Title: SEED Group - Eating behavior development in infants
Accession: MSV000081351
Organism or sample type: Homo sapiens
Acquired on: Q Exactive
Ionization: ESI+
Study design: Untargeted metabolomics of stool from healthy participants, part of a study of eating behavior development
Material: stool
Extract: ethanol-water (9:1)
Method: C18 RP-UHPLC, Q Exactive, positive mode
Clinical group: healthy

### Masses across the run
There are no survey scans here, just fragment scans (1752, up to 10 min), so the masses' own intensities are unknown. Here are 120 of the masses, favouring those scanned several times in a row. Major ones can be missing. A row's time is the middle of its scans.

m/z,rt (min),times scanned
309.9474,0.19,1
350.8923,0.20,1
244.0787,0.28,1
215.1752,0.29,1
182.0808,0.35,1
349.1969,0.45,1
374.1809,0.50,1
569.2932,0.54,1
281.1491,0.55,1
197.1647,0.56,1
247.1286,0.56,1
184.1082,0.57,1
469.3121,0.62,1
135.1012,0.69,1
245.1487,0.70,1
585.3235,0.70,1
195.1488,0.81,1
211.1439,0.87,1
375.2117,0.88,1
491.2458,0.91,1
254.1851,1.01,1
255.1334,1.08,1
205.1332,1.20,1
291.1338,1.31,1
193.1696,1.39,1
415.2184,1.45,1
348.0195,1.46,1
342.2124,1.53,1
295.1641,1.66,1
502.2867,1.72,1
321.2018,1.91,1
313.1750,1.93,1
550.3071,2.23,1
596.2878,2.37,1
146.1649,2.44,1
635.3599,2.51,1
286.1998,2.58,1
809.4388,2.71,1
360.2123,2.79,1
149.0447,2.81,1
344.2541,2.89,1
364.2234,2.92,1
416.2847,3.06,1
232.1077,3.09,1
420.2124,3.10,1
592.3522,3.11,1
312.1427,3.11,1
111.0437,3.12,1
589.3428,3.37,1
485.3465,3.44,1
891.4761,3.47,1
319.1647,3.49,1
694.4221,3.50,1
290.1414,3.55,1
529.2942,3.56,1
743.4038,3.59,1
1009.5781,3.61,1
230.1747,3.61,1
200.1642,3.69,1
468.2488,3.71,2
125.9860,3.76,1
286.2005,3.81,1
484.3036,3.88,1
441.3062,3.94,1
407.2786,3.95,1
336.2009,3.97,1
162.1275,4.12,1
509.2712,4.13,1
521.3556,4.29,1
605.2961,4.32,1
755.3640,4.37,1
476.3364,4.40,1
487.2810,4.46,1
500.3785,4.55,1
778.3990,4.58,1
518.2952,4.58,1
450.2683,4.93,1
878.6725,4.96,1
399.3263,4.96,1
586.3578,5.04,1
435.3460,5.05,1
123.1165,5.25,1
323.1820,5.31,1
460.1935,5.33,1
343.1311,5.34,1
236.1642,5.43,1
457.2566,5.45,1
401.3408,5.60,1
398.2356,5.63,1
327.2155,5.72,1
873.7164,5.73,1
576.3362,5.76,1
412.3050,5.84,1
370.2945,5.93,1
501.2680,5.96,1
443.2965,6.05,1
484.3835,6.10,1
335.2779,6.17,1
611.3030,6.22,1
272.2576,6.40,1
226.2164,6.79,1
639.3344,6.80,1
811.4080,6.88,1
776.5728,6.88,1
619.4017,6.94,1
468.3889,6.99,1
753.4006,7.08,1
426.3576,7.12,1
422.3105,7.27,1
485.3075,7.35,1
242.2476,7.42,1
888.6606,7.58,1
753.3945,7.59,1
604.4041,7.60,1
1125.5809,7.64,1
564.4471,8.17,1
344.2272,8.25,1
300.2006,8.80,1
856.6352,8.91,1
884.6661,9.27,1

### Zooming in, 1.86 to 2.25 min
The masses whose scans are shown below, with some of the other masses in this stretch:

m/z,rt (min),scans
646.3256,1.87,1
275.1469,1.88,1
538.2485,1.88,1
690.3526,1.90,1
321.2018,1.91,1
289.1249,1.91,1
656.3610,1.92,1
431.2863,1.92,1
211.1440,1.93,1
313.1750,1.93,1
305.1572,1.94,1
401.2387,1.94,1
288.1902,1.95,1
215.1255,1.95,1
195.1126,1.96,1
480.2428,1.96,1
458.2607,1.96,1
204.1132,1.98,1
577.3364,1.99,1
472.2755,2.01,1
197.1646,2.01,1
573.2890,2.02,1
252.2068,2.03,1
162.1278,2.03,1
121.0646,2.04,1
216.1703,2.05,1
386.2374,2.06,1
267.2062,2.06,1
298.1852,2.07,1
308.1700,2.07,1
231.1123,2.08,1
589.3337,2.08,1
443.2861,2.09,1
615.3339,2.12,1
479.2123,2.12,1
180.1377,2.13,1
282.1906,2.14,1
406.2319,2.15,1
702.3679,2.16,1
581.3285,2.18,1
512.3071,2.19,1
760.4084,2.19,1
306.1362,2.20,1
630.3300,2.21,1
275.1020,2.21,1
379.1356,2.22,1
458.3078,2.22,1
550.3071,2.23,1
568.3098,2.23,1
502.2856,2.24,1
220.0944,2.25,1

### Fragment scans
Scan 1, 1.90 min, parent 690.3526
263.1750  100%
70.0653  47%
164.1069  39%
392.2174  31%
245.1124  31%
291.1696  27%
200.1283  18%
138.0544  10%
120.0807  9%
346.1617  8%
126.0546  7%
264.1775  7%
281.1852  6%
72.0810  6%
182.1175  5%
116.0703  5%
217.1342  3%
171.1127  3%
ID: Small ions: 164.1069 C10H14NO+, 120.0807 C8H10N+, 116.0703 C5H10NO2+, 72.0810 C4H10N+, 70.0653 C4H8N+. Commonly read as 70.0653 (proline immonium), though other structures fit.

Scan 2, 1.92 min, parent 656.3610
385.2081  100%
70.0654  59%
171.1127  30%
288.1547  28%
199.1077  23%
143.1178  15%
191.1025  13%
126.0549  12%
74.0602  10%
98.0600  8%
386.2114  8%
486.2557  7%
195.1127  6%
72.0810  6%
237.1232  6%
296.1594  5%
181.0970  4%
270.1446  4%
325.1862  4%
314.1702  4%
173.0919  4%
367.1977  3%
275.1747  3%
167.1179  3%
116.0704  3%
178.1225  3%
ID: Likely formula C29H49N7O10 ([M+H]+, ion C29H50N7O10+). Confidence 0.95.
Assigned peaks: 70.0654 C4H8N+; 72.0810 C4H10N+; 74.0602 C3H8NO+; 98.0600 C5H8NO+; 126.0549 C6H8NO2+; 143.1178 C7H15N2O+; 171.1127 C8H15N2O2+; 181.0970 C9H13N2O2+; 191.1025 C7H15N2O4+; 195.1127 C10H15N2O2+; 199.1077 C9H15N2O3+; 237.1232 C12H17N2O3+; 270.1446 C12H20N3O4+; 288.1547 C12H22N3O5+; 296.1594 C14H22N3O4+; 486.2557 C21H36N5O8+
Ranked candidates for C29H49N7O10 [M+H]+: CC(N)C(=O)NC(C(=O)NC(C(=O)N1CCCC1C(=O)N1CCCC1C(=O)NC(C(=O)NC(C)C(=O)O)C(C)O)C(C)O)C(C)C (in silico), p=0.15; not listed, p=0.85

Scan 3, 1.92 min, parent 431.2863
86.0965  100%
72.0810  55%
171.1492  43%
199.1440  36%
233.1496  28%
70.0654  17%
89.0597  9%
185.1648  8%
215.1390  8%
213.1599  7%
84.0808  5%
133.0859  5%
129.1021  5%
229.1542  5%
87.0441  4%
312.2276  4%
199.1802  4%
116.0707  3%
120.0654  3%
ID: Likely formula C20H38N4O6 ([M+H]+, ion C20H39N4O6+). Confidence 0.99.
Assigned peaks: 70.0654 C4H8N+; 72.0810 C4H10N+; 84.0808 C5H10N+; 86.0965 C5H12N+; 87.0441 C4H7O2+; 89.0597 C4H9O2+; 129.1021 C6H13N2O+; 133.0859 C6H13O3+; 171.1492 C9H19N2O+; 185.1648 C10H21N2O+; 199.1440 C10H19N2O2+; 213.1599 C11H21N2O2+; 215.1390 C10H19N2O3+; 229.1542 C11H21N2O3+; 233.1496 C10H21N2O4+

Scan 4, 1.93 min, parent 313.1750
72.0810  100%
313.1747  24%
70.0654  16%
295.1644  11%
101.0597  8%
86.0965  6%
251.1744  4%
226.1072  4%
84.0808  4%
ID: Likely formula C15H24N2O5 ([M+H]+, ion C15H25N2O5+). Confidence 0.78.
Assigned peaks: 70.0654 C4H8N+; 72.0810 C4H10N+; 86.0965 C5H12N+; 101.0597 C5H9O2+; 226.1072 C11H16NO4+ (loss of C4H9NO); 251.1744 C14H23N2O2+ (loss of CH2O3); 295.1644 C15H23N2O4+ (loss of H2O); 313.1747 precursor

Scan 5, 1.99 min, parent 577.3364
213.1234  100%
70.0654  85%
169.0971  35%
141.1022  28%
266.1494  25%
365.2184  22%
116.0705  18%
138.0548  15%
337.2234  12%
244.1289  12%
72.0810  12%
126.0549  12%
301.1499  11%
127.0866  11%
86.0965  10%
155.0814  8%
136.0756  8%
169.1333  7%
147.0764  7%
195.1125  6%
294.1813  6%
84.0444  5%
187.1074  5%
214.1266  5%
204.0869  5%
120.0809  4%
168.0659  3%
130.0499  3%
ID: Likely formula C28H44N6O7 ([M+H]+, ion C28H45N6O7+). Confidence 0.95.
Assigned peaks: 70.0654 C4H8N+; 72.0810 C4H10N+; 84.0444 C4H6NO+; 86.0965 C5H12N+; 116.0705 C5H10NO2+; 126.0549 C6H8NO2+; 127.0866 C6H11N2O+; 136.0756 C8H10NO+; 138.0548 C7H8NO2+; 141.1022 C7H13N2O+; 147.0764 C5H11N2O3+; 155.0814 C7H11N2O2+; 169.0971 C8H13N2O2+; 169.1333 C9H17N2O+; 187.1074 C8H15N2O3+; 195.1125 C10H15N2O2+; 213.1234 C10H17N2O3+; 244.1289 C10H18N3O4+; 266.1494 C13H20N3O3+; 294.1813 C15H24N3O3+; 301.1499 C12H21N4O5+; 365.2184 C18H29N4O4+
Ranked candidates for C28H44N6O7 [M+H]+: CC(N)C(=O)N1CCCC1C(=O)N1CCCC1C(=O)NC(C(=O)N1CCCC1C(=O)N1CCCC1C(=O)O)C(C)C (in silico), p=0.19; not listed, p=0.81

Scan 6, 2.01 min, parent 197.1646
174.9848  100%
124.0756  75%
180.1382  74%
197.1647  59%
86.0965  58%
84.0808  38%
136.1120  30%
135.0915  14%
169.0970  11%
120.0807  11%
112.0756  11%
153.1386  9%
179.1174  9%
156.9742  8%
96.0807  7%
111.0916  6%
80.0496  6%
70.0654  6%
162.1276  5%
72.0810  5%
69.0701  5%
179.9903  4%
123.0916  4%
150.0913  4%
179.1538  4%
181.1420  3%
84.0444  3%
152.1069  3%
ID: Composition C11H21N2O+; not identified further. Confidence 0.95.
Assigned peaks: 69.0701 C5H9+; 70.0654 C4H8N+; 72.0810 C4H10N+; 80.0496 C5H6N+; 84.0808 C5H10N+; 86.0965 C5H12N+; 96.0807 C6H10N+; 111.0916 C6H11N2+ (loss of C5H10O); 112.0756 C6H10NO+ (loss of C5H11N); 120.0807 C8H10N+; 123.0916 C7H11N2+ (loss of C4H10O); 124.0756 C7H10NO+ (loss of C4H11N); 135.0915 C8H11N2+; 136.1120 C9H14N+ (loss of C2H7NO); 153.1386 C9H17N2+ (loss of C2H4O); 162.1276 C11H16N+ (loss of H2O + NH3); 180.1382 C11H18NO+ (loss of NH3); 197.1647 precursor

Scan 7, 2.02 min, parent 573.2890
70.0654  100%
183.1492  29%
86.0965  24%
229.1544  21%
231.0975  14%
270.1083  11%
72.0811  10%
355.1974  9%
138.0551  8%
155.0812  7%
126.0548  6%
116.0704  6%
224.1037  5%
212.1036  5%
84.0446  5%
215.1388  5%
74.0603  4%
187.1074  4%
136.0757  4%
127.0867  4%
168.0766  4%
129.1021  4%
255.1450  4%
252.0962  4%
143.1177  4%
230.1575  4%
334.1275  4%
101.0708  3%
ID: Small ions: 155.0812 C7H11N2O2+, 138.0551 C7H8NO2+, 126.0548 C6H8NO2+, 116.0704 C5H10NO2+, 86.0965 C5H12N+, 72.0811 C4H10N+, 70.0654 C4H8N+. Commonly read as 86.0965 (leucine or isoleucine immonium), 70.0654 (proline immonium), though other structures fit.

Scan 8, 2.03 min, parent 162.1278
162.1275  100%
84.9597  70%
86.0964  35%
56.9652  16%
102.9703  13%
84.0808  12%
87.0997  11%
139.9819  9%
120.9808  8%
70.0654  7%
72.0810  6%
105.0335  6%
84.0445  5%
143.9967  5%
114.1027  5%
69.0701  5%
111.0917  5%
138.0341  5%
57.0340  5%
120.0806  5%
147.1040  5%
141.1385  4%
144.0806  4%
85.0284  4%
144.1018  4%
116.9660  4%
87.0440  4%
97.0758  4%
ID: Neutral losses: C6H6 to 84.0808. Small ions: 120.0806 C8H10N+, 84.0808 C5H10N+, 70.0654 C4H8N+, 69.0701 C5H9+. Commonly read as 84.0808 (lysine or pipecolate immonium), though other structures fit.

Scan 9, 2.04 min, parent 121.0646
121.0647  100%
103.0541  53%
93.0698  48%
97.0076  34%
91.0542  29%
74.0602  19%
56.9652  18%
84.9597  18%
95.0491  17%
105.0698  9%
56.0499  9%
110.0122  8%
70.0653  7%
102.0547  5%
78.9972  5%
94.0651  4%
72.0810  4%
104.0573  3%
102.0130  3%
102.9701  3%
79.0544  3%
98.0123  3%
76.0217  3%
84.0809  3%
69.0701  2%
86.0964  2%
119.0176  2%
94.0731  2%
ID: Neutral losses: H2O to 103.0541, CO to 93.0698, CH2O to 91.0542. Small ions: 105.0698 C8H9+, 103.0541 C8H7+, 95.0491 C6H7O+, 93.0698 C7H9+, 91.0542 C7H7+, 79.0544 C6H7+, 72.0810 C4H10N+. Commonly read as 91.0542 (benzyl or tropylium), though other structures fit.

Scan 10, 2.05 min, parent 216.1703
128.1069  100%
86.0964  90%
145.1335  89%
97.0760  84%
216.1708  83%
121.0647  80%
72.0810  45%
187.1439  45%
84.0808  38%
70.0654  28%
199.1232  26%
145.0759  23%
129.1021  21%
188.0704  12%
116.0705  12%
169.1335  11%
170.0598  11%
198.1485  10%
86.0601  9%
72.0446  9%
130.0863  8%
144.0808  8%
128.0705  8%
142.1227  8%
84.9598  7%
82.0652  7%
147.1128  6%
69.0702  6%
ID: Composition C10H22N3O2+; not identified further. Confidence 0.96.
Assigned peaks: 69.0702 C5H9+; 70.0654 C4H8N+; 72.0446 C3H6NO+; 72.0810 C4H10N+; 82.0652 C5H8N+; 84.0808 C5H10N+; 86.0601 C4H8NO+; 86.0964 C5H12N+; 97.0760 C5H9N2+; 116.0705 C5H10NO2+; 128.0705 C6H10NO2+ (loss of C4H12N2); 128.1069 C7H14NO+ (loss of C3H8N2O); 129.1021 C6H13N2O+ (loss of C4H9NO); 130.0863 C6H12NO2+ (loss of C4H10N2); 142.1227 C8H16NO+ (loss of C2H6N2O); 145.1335 C7H17N2O+ (loss of C3H5NO); 147.1128 C6H15N2O2+ (loss of C4H7N); 169.1335 C9H17N2O+ (loss of CH5NO); 187.1439 C9H19N2O2+ (loss of CH3N); 216.1708 precursor

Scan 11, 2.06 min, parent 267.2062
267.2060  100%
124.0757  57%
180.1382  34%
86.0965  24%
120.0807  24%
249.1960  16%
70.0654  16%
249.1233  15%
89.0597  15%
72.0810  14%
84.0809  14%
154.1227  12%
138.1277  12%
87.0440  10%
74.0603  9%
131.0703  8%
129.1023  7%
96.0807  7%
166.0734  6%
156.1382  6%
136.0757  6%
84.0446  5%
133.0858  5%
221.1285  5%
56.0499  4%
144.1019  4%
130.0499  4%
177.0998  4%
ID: Ion formula probably C15H27N2O2+. Confidence 0.83.
Assigned peaks: 56.0499 C3H6N+; 70.0654 C4H8N+; 72.0810 C4H10N+; 74.0603 C3H8NO+; 84.0446 C4H6NO+; 84.0809 C5H10N+; 86.0965 C5H12N+; 87.0440 C4H7O2+; 96.0807 C6H10N+; 120.0807 C8H10N+; 124.0757 C7H10NO+; 129.1023 C6H13N2O+; 136.0757 C8H10NO+; 138.1277 C9H16N+; 144.1019 C7H14NO2+; 154.1227 C9H16NO+; 156.1382 C9H18NO+; 180.1382 C11H18NO+ (loss of C4H9NO); 249.1960 C15H25N2O+ (loss of H2O); 267.2060 precursor

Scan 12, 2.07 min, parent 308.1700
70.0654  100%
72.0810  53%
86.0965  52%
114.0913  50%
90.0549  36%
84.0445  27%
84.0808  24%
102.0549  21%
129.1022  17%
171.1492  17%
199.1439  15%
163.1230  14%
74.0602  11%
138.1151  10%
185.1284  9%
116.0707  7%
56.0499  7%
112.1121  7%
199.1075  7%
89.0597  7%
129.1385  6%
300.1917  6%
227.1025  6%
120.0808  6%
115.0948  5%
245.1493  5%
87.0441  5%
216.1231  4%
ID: Candidate ion formulas, none certain: C13H26NO7+ 0.51. Assuming C13H26NO7+: fragments: 216.1231 C10H18NO4+, 89.0597 C4H9O2+, 87.0441 C4H7O2+.

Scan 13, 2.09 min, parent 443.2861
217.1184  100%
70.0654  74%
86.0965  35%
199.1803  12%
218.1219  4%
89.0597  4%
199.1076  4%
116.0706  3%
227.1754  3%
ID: Likely formula C21H38N4O6 ([M+H]+, ion C21H39N4O6+). Confidence 1.00. Likely class: Polypeptides.
Assigned peaks: 70.0654 C4H8N+; 86.0965 C5H12N+; 199.1803 C11H23N2O+; 217.1184 C9H17N2O4+
Ranked candidates for C21H38N4O6 [M+H]+: CCC(C)C(N)C(=O)NC(C(=O)N1CCCC1C(=O)NC(C(=O)O)C(C)O)C(C)CC (in silico), p=0.05; CCC(C)C(NC(=O)C(N)CC(C)C)C(=O)N1CCCC1C(=O)NC(C(=O)O)C(C)O (in silico), p=0.04; CCC(C)C(N)C(=O)NC(CC(C)C)C(=O)N1CCCC1C(=O)NC(C(=O)O)C(C)O (in silico), p=0.03; not listed, p=0.88

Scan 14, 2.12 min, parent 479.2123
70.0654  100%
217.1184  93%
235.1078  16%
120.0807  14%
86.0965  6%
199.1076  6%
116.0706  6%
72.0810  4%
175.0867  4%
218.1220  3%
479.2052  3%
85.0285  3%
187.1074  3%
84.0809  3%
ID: Composition C22H31N4O8+; not identified further. Confidence 0.99.
Assigned peaks: 70.0654 C4H8N+; 72.0810 C4H10N+; 86.0965 C5H12N+; 116.0706 C5H10NO2+; 120.0807 C8H10N+; 175.0867 C10H11N2O+; 199.1076 C9H15N2O3+; 217.1184 C9H17N2O4+; 235.1078 C12H15N2O3+

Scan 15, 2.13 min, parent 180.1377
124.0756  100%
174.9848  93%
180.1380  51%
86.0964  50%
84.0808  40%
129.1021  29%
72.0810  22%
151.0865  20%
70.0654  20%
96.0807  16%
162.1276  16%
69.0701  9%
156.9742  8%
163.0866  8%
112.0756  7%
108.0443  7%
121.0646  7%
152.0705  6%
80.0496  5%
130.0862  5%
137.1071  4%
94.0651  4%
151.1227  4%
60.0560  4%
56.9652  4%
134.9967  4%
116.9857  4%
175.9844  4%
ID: Composition C11H18NO+; not identified further. Confidence 0.99.
Assigned peaks: 69.0701 C5H9+; 70.0654 C4H8N+; 72.0810 C4H10N+; 80.0496 C5H6N+; 84.0808 C5H10N+ (loss of C6H8O); 86.0964 C5H12N+ (loss of C6H6O); 94.0651 C6H8N+ (loss of C5H10O); 96.0807 C6H10N+ (loss of C5H8O); 108.0443 C6H6NO+ (loss of C5H12); 112.0756 C6H10NO+ (loss of C5H8); 121.0646 C8H9O+ (loss of C3H9N); 124.0756 C7H10NO+ (loss of C4H8); 162.1276 C11H16N+ (loss of H2O); 180.1380 precursor

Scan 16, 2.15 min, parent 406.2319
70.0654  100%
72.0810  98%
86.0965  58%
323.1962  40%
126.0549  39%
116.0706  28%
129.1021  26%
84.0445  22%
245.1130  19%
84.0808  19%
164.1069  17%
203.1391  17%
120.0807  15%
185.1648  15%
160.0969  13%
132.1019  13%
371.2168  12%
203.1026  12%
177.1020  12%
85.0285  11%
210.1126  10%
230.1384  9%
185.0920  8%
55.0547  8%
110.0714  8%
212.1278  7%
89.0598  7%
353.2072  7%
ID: Small ions: 164.1069 C10H14NO+, 160.0969 C7H14NO3+, 132.1019 C6H14NO2+, 129.1021 C6H13N2O+, 126.0549 C6H8NO2+, 120.0807 C8H10N+, 116.0706 C5H10NO2+, 110.0714 C5H8N3+, 89.0598 C4H9O2+, 86.0965 C5H12N+, 85.0285 C4H5O2+, 84.0808 C5H10N+, 84.0445 C4H6NO+, 72.0810 C4H10N+, 70.0654 C4H8N+, 55.0547 C4H7+. Commonly read as 120.0807 (phenylalanine immonium), 86.0965 (leucine or isoleucine immonium), 84.0808 (lysine or pipecolate immonium), though other structures fit.

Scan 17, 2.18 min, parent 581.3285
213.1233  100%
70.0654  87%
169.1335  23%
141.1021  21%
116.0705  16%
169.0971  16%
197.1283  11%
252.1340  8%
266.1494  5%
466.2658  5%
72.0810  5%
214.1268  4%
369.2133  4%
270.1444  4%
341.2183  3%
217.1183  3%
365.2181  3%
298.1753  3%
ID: Likely formula C27H44N6O8 ([M+H]+, ion C27H45N6O8+). Confidence 0.98.
Assigned peaks: 70.0654 C4H8N+; 72.0810 C4H10N+; 116.0705 C5H10NO2+; 141.1021 C7H13N2O+; 169.0971 C8H13N2O2+; 169.1335 C9H17N2O+; 197.1283 C10H17N2O2+; 213.1233 C10H17N2O3+; 252.1340 C12H18N3O3+; 266.1494 C13H20N3O3+; 369.2133 C17H29N4O5+; 466.2658 C22H36N5O6+

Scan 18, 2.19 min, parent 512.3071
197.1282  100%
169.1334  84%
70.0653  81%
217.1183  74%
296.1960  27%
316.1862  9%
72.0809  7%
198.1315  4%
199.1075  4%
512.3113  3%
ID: Likely formula C24H41N5O7 ([M+H]+, ion C24H42N5O7+). Confidence 0.98. Likely class: Polypeptides.
Assigned peaks: 70.0653 C4H8N+; 72.0809 C4H10N+; 169.1334 C9H17N2O+; 197.1282 C10H17N2O2+; 217.1183 C9H17N2O4+; 296.1960 C15H26N3O3+; 316.1862 C14H26N3O5+; 512.3113 precursor

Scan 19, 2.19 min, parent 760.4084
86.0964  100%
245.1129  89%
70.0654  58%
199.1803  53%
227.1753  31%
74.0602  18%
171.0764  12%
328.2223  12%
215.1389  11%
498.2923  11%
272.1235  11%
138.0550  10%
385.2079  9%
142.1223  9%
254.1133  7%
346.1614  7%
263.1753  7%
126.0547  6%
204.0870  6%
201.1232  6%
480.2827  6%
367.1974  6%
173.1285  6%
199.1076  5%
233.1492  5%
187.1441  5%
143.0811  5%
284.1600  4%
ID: Small ions: 173.1285 C8H17N2O2+, 171.0764 C7H11N2O3+, 138.0550 C7H8NO2+, 126.0547 C6H8NO2+, 86.0964 C5H12N+, 74.0602 C3H8NO+, 70.0654 C4H8N+. Commonly read as 86.0964 (leucine or isoleucine immonium), 70.0654 (proline immonium), though other structures fit.

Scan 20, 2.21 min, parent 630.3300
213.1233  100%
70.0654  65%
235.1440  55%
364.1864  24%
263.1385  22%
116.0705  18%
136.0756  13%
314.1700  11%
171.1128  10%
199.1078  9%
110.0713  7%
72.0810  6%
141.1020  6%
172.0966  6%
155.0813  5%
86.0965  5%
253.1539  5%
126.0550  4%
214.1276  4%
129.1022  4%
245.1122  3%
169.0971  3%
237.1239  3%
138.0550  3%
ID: Small ions: 172.0966 C8H14NO3+, 171.1128 C8H15N2O2+, 155.0813 C7H11N2O2+, 141.1020 C7H13N2O+, 136.0756 C8H10NO+, 116.0705 C5H10NO2+, 110.0713 C5H8N3+, 86.0965 C5H12N+, 72.0810 C4H10N+, 70.0654 C4H8N+. Commonly read as 70.0654 (proline immonium), though other structures fit.

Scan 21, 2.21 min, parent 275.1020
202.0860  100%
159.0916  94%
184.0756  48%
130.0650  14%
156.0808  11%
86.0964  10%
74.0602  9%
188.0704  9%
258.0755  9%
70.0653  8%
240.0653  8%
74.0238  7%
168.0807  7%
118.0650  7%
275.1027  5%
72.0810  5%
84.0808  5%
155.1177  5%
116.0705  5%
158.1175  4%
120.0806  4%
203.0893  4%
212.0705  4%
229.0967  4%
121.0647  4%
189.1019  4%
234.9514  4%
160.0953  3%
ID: Formula only (level 4): C14H14N2O4, [M+H]+.
Assigned peaks: 70.0653 C4H8N+; 72.0810 C4H10N+; 74.0238 C2H4NO2+; 74.0602 C3H8NO+; 84.0808 C5H10N+; 116.0705 C5H10NO2+; 118.0650 C8H8N+; 120.0806 C8H10N+; 130.0650 C9H8N+; 156.0808 C11H10N+; 159.0916 C10H11N2+; 168.0807 C12H10N+; 184.0756 C12H10NO+ (loss of C2H5NO3); 188.0704 C11H10NO2+ (loss of C3H5NO2); 202.0860 C12H12NO2+ (loss of C2H3NO2); 212.0705 C13H10NO2+ (loss of CH5NO2); 229.0967 C13H13N2O2+ (loss of CH2O2); 240.0653 C14H10NO3+ (loss of H2O + NH3); 258.0755 C14H12NO4+ (loss of NH3); 275.1027 precursor

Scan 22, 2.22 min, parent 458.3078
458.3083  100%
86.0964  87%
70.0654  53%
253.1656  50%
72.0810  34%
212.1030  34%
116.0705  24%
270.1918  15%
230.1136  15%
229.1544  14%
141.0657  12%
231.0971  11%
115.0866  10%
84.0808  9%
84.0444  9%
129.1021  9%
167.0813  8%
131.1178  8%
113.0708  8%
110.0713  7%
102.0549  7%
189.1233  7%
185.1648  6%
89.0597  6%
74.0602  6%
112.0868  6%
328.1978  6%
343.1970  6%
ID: Small ions: 167.0813 C8H11N2O2+, 141.0657 C6H9N2O2+, 131.1178 C6H15N2O+, 129.1021 C6H13N2O+, 116.0705 C5H10NO2+, 115.0866 C5H11N2O+, 113.0708 C5H9N2O+, 112.0868 C5H10N3+, 110.0713 C5H8N3+, 102.0549 C4H8NO2+, 89.0597 C4H9O2+, 86.0964 C5H12N+, 84.0808 C5H10N+, 84.0444 C4H6NO+, 74.0602 C3H8NO+, 72.0810 C4H10N+, 70.0654 C4H8N+. Commonly read as 86.0964 (leucine or isoleucine immonium), 70.0654 (proline immonium), though other structures fit.

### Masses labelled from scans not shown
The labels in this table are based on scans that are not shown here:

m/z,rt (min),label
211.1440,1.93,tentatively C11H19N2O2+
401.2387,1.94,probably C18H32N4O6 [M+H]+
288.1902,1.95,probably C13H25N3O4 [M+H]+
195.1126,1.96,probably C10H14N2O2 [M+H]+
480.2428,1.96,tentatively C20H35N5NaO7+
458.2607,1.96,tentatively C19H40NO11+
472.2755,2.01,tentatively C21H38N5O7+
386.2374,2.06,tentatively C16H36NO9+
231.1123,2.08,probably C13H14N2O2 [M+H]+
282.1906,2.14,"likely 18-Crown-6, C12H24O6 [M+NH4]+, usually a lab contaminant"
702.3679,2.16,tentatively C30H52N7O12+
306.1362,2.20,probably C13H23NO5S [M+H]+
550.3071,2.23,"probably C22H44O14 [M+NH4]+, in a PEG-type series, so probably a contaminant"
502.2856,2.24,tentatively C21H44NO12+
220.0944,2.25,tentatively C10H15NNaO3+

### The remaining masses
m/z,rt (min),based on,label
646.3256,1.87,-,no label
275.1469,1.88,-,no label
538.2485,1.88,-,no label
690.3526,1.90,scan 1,no label
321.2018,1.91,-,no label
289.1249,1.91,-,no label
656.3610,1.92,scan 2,probably C29H49N7O10 [M+H]+
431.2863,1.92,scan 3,probably C20H38N4O6 [M+H]+
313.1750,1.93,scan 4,probably C15H24N2O5 [M+H]+
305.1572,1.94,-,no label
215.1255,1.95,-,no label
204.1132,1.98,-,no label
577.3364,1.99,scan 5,probably C28H44N6O7 [M+H]+
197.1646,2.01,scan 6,C11H21N2O+
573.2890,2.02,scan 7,no label
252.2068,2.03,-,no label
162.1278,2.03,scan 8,no label
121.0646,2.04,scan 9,no label
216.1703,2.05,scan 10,C10H22N3O2+
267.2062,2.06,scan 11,tentatively C15H27N2O2+
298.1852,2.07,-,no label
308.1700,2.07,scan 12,no label
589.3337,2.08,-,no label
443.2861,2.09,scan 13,probably C21H38N4O6 [M+H]+
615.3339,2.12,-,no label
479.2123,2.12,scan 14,C22H31N4O8+
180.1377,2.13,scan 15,C11H18NO+
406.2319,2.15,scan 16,no label
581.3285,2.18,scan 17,probably C27H44N6O8 [M+H]+
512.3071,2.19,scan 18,probably C24H41N5O7 [M+H]+
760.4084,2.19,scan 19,no label
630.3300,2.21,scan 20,no label
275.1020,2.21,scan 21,probably C14H14N2O4 [M+H]+
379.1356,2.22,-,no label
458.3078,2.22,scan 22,no label
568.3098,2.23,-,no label